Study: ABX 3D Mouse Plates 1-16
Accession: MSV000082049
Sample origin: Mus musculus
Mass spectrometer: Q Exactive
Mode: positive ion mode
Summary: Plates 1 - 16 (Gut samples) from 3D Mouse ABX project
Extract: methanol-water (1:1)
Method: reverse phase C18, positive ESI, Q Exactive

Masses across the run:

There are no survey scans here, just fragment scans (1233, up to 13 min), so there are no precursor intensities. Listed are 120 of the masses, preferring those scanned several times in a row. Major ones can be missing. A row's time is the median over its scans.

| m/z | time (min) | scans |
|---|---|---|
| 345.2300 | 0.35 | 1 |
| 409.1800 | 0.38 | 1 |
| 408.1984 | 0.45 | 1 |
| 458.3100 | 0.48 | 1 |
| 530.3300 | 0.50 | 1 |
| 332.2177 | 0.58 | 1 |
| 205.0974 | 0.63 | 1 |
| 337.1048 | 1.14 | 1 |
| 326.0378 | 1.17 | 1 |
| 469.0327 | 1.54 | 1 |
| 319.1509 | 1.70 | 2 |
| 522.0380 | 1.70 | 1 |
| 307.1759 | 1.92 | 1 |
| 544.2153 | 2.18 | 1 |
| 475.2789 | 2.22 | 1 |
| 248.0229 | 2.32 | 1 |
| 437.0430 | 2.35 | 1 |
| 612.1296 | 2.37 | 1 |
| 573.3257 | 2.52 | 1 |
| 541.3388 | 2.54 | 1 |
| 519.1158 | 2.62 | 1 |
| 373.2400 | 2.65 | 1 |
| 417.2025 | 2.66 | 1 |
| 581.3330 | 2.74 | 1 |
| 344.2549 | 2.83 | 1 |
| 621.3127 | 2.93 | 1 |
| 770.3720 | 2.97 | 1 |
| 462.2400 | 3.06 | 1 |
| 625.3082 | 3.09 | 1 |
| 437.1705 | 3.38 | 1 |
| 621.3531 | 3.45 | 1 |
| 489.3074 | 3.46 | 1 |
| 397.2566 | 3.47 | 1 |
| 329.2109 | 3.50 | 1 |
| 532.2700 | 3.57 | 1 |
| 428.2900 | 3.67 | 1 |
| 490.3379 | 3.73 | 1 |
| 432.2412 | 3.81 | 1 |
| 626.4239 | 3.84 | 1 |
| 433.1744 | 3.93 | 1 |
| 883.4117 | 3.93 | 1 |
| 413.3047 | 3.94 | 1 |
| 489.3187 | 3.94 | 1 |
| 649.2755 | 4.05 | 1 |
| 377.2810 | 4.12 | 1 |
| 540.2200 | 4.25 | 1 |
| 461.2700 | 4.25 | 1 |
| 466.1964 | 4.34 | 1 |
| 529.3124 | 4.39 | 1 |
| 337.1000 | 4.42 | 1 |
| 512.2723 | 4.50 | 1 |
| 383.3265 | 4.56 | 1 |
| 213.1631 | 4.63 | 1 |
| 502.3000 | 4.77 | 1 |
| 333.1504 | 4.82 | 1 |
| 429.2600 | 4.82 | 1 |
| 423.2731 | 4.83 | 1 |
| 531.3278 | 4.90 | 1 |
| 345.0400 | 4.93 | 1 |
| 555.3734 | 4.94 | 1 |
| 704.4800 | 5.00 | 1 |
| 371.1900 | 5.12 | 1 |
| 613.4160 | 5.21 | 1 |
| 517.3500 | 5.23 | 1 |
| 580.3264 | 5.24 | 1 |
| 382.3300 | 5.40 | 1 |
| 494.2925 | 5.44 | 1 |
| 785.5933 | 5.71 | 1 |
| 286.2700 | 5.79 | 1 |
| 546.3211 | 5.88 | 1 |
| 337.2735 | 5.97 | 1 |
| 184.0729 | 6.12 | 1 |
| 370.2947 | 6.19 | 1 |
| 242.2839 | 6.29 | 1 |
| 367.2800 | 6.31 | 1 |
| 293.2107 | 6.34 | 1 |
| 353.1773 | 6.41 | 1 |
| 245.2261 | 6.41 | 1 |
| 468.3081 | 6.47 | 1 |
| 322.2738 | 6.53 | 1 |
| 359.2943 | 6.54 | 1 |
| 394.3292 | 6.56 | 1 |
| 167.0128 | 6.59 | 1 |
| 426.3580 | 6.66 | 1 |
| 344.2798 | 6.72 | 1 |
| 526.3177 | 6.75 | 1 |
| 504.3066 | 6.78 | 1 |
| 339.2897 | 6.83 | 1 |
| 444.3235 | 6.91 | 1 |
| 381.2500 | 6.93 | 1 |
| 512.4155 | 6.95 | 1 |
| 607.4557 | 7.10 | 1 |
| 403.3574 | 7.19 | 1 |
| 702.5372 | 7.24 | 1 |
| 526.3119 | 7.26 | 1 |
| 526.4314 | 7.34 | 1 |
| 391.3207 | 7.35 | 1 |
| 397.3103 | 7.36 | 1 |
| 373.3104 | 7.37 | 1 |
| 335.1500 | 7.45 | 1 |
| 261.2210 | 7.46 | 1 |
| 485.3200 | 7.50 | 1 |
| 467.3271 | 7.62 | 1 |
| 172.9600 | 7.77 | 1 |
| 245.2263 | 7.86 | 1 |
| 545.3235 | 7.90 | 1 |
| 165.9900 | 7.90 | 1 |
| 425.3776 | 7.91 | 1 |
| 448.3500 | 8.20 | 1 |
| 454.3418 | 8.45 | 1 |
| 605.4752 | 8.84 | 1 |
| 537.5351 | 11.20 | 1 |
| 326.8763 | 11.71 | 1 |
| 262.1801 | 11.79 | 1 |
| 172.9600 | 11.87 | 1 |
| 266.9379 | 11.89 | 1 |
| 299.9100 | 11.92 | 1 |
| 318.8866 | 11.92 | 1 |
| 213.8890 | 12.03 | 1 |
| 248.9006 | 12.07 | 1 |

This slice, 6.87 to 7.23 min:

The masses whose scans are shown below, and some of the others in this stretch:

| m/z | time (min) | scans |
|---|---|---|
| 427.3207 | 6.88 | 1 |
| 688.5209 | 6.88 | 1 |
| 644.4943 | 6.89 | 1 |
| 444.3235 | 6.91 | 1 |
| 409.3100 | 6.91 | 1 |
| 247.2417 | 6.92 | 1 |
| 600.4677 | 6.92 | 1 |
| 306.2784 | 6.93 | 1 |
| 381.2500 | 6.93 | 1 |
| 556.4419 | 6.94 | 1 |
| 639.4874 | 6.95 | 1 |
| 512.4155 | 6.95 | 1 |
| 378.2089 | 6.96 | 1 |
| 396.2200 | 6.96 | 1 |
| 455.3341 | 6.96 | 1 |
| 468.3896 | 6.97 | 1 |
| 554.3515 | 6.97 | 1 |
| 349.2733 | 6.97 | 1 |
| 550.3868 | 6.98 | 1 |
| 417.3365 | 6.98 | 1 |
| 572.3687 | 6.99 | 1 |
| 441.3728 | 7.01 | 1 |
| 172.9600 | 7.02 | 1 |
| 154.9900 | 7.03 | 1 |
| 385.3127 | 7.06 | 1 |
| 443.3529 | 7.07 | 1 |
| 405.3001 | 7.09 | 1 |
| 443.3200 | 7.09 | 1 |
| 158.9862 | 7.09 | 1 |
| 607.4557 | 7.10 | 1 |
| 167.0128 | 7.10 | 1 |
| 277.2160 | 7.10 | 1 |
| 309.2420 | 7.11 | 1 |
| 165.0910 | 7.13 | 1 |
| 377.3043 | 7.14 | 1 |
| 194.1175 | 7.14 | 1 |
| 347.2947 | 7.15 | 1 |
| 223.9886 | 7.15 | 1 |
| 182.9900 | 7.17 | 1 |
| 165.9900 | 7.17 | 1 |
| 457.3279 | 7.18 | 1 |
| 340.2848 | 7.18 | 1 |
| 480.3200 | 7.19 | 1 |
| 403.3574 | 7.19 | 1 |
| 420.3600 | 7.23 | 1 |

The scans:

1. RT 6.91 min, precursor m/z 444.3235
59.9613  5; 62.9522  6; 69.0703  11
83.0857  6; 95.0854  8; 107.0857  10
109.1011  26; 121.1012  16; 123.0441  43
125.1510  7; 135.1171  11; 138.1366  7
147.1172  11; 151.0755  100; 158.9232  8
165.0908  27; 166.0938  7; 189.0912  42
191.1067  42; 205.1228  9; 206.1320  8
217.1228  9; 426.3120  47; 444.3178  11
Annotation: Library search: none. Tentative formulas, best first: C24H47NO4P+ 0.58; C26H42N3O3+ 0.18. If right, neutral C24H46NO4P, [M+H]+. Assuming C24H47NO4P+: fragment formulas: 426.3120 C24H45NO3P+, 147.1172 C11H15+, 135.1171 C10H15+, 121.1012 C9H13+, 109.1011 C8H13+, 107.0857 C8H11+, 95.0854 C7H11+, 83.0857 C6H11+, 69.0703 C5H9+.

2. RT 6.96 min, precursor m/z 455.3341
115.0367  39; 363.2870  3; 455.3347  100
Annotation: C24H48NaO6+; most likely C24H48O6 as [M+Na]+. No structure assigned. (p = 1.00).
Peak formulas, by exact mass: 115.0367: C3H8NaO3+; 363.2870: C21H40NaO3+ (loss of C3H8O3); 455.3347: C24H48NaO6+ precursor

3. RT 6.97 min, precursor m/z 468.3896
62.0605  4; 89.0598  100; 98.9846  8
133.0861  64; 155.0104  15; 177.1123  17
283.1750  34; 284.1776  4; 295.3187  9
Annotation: C24H54NO7+; most likely C24H50O7 as [M+NH4]+. No structure assigned. (p = 0.89). Class: Organooxygen compounds.
Ranked candidates for C24H50O7 [M+NH4]+: Hexaethylene glycol monododecyl ether, CCCCCCCCCCCCOCCOCCOCCOCCOCCOCCO (0.15); CCCCCCCCCCC(C)OCCOCCOCCOCCOCCOCCO (in silico) (0.05); CCCCCCCC(CCCC)OCCOCCOCCOCCOCCOCCO (0.04); not listed (0.76)
Peak formulas, by exact mass: 283.1750: C12H27O7+

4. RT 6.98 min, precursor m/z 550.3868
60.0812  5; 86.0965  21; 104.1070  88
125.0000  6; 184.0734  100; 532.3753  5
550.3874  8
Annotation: Level 3: LPC 20:1 | C28H56NO7P | [M+H]+. Double-bond position and branching are not determined.
Peak formulas, by exact mass: 60.0812: C3H10N+; 86.0965: C5H12N+; 104.1070: C5H14NO+; 125.0000: C2H6O4P+; 184.0734: C5H15NO4P+; 532.3753: C28H55NO6P+ (loss of H2O); 550.3874: C28H57NO7P+ precursor

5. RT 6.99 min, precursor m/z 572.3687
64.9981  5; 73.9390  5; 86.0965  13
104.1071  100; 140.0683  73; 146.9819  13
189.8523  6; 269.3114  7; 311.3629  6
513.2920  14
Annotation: Comes out with scan 4, and the two masses fit one molecule, C28H56NO7P, as [M+H]+ there and [M+Na]+ here. The ion is then C28H56NNaO7P+.
Peak formulas, by exact mass: 86.0965: C5H12N+; 104.1071: C5H14NO+; 140.0683: C5H11NNaO2+; 146.9819: C2H5NaO4P+

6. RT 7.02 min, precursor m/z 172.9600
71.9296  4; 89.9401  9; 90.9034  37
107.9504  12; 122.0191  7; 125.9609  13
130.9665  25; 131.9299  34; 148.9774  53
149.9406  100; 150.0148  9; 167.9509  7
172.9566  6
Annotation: Reads as inorganic or metal-containing ion. (p = 0.80)

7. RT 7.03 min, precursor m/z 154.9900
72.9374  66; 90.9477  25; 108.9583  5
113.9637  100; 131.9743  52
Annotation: Reads as inorganic or metal-containing ion. (p = 0.80)

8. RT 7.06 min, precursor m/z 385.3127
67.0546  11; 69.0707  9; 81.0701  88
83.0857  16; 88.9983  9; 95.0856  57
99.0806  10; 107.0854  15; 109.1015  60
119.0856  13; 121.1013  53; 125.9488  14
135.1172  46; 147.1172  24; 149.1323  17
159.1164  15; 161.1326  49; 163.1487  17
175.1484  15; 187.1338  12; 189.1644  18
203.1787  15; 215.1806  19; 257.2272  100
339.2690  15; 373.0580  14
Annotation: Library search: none. Formula: undetermined. By mass alone: 163.1487 C12H19+, 161.1326 C12H17+, 159.1164 C12H15+, 149.1323 C11H17+, 147.1172 C11H15+, 135.1172 C10H15+, 121.1013 C9H13+, 119.0856 C9H11+, 109.1015 C8H13+, 107.0854 C8H11+, 99.0806 C6H11O+, 95.0856 C7H11+, 83.0857 C6H11+, 81.0701 C6H9+, 69.0707 C5H9+, 67.0546 C5H7+.

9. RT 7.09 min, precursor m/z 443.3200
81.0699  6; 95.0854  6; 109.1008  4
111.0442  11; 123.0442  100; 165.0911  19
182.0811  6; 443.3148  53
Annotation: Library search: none. Formula: undetermined. By mass alone: 123.0442 C7H7O2+, 111.0442 C6H7O2+, 95.0854 C7H11+, 81.0699 C6H9+.

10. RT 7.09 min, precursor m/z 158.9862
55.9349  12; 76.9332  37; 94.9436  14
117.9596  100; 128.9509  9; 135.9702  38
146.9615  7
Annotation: Reads as inorganic or metal-containing ion. (p = 0.80)

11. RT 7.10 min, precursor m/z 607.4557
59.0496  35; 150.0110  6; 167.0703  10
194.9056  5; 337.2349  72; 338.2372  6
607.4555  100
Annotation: Ion formula probably C34H64NaO7+. This ion alone may not settle the call. (p = 0.67).
Peak formulas, by exact mass: 59.0496: C3H7O+; 167.0703: C9H11O3+; 337.2349: C18H34NaO4+; 607.4555: C34H64NaO7+ precursor

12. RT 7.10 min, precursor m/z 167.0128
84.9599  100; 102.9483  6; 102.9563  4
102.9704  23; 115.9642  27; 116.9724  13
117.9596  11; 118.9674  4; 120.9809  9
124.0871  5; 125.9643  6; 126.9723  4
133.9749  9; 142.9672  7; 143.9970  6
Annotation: Reads as inorganic or metal-containing ion. (p = 0.80)

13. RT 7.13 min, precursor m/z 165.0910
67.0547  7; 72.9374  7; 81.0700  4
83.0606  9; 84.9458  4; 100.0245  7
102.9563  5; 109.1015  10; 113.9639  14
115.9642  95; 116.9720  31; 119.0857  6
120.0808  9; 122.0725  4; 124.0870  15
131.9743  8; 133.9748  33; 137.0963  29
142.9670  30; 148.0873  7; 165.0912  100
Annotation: Ion formula probably C10H13O2+. Possibly formed in the source. Much of the strong signal is not assigned to this ion.

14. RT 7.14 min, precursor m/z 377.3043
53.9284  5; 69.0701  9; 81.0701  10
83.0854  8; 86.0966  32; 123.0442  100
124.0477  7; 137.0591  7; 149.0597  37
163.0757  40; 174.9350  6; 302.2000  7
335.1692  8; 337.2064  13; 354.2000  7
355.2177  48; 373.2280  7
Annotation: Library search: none. Formula: undetermined. By mass alone: 123.0442 C7H7O2+, 86.0966 C5H12N+, 83.0854 C6H11+, 81.0701 C6H9+, 69.0701 C5H9+.

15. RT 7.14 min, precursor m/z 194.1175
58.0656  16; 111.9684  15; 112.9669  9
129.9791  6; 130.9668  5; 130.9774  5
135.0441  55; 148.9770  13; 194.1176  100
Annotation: C11H16NO2+; most likely C11H16NO2 as [M]+. No structure assigned. (p = 0.75).
Ranked candidates for C11H16NO2 [M]+: (4-carboxyphenyl)methyl-trimethylazanium, C[N+](C)(C)Cc1ccc(C(=O)O)cc1 (0.52); not listed (0.48)
Peak formulas, by exact mass: 58.0656: C3H8N+; 135.0441: C8H7O2+ (loss of C3H9N); 194.1176: C11H16NO2+ precursor

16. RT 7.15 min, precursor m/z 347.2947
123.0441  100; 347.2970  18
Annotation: Ion formula probably C23H39O2+. (p = 0.84).
Ranked candidates for C23H38O2 [M+H]+: hexadecyl benzoate, CCCCCCCCCCCCCCCCOC(=O)c1ccccc1 (0.15); hexadecan-2-yl benzoate, CCCCCCCCCCCCCCC(C)OC(=O)c1ccccc1 (0.04); not listed (0.81)
Peak formulas, by exact mass: 123.0441: C7H7O2+; 347.2970: C23H39O2+ precursor

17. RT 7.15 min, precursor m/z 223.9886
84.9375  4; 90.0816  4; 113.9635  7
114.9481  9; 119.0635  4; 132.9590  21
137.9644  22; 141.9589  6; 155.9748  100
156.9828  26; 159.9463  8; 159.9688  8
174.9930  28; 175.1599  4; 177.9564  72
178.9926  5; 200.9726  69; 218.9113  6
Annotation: Reads as inorganic or metal-containing ion. (p = 0.80)

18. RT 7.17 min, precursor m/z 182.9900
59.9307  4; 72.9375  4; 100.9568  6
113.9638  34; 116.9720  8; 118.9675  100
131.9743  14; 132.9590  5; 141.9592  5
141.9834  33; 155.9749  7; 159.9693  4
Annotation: Reads as inorganic or metal-containing ion. (p = 0.80)

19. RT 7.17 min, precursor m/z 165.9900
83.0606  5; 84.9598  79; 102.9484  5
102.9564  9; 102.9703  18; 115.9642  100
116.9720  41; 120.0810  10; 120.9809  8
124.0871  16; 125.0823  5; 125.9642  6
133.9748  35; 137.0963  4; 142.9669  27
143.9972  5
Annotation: Reads as inorganic or metal-containing ion. This scan alone may not settle the call. (p = 0.78)

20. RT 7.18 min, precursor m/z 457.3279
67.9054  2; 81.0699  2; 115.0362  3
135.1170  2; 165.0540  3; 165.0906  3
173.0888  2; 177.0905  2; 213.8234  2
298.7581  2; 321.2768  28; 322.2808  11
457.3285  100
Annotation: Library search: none. Formula: undetermined. By mass alone: 135.1170 C10H15+, 81.0699 C6H9+.

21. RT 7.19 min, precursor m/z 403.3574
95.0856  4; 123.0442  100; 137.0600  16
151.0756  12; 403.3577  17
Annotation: C27H47O2+; most likely C27H46O2 as [M+H]+. No structure assigned. (p = 0.72).
Peak formulas, by exact mass: 95.0856: C7H11+; 123.0442: C7H7O2+; 137.0600: C8H9O2+; 151.0756: C9H11O2+; 403.3577: C27H47O2+ precursor

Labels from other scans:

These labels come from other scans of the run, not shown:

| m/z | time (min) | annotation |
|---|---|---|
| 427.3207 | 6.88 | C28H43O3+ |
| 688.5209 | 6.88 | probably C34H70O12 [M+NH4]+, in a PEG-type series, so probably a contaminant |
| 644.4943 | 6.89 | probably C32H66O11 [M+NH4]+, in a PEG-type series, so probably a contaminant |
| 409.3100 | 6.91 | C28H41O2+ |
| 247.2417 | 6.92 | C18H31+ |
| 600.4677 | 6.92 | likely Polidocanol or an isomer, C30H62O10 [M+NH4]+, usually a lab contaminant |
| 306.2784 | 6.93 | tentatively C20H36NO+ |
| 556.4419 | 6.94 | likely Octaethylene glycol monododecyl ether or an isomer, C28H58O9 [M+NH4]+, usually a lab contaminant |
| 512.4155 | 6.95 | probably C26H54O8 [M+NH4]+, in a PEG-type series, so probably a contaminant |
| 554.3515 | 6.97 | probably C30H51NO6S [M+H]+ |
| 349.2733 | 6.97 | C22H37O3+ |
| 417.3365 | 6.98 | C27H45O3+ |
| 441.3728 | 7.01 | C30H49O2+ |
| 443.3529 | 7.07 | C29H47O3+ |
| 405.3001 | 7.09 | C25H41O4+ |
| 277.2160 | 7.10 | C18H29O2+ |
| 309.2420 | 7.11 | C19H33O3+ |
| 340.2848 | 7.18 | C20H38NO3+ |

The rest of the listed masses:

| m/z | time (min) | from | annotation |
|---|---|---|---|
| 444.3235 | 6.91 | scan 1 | unassigned |
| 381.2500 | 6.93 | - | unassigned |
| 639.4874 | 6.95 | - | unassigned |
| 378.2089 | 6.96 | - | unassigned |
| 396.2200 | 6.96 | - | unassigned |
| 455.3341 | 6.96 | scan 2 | probably C24H48O6 [M+Na]+ |
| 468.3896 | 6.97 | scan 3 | probably C24H50O7 [M+NH4]+, in a PEG-type series, so probably a contaminant |
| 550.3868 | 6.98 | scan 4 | LPC 20:1, C28H56NO7P [M+H]+ |
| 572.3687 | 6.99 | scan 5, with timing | probably [M+Na]+ of the molecule that gives 550.3868 (LPC 20:1) |
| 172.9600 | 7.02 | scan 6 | probably an inorganic or metal-containing ion |
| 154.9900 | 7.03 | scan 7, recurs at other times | probably an inorganic or metal-containing ion (perhaps background, or a peak's tail) |
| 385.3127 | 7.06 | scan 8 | unassigned |
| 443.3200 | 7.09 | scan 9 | unassigned |
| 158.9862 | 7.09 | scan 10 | probably an inorganic or metal-containing ion |
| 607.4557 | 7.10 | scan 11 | tentatively C34H64NaO7+ |
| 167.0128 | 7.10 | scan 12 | probably an inorganic or metal-containing ion |
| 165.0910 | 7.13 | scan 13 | tentatively C10H13O2+ (the spectrum may be mixed) |
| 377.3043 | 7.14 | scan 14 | unassigned |
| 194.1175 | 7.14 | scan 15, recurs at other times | probably C11H16NO2 [M]+ (perhaps background, or a peak's tail) |
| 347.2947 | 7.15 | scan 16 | tentatively C23H39O2+ |
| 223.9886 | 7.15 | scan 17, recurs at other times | probably an inorganic or metal-containing ion (perhaps background, or a peak's tail) |
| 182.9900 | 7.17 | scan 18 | probably an inorganic or metal-containing ion |
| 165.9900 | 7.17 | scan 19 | probably an inorganic or metal-containing ion |
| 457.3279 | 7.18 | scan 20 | unassigned |
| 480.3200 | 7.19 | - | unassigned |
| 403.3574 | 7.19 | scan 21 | probably C27H46O2 [M+H]+ |
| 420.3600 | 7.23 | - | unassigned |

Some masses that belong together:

- At 6.98 min, 2 masses probably come from one molecule, LPC 20:1 (C28H56NO7P): 550.3868 [M+H]+ and 572.3687 [M+Na]+.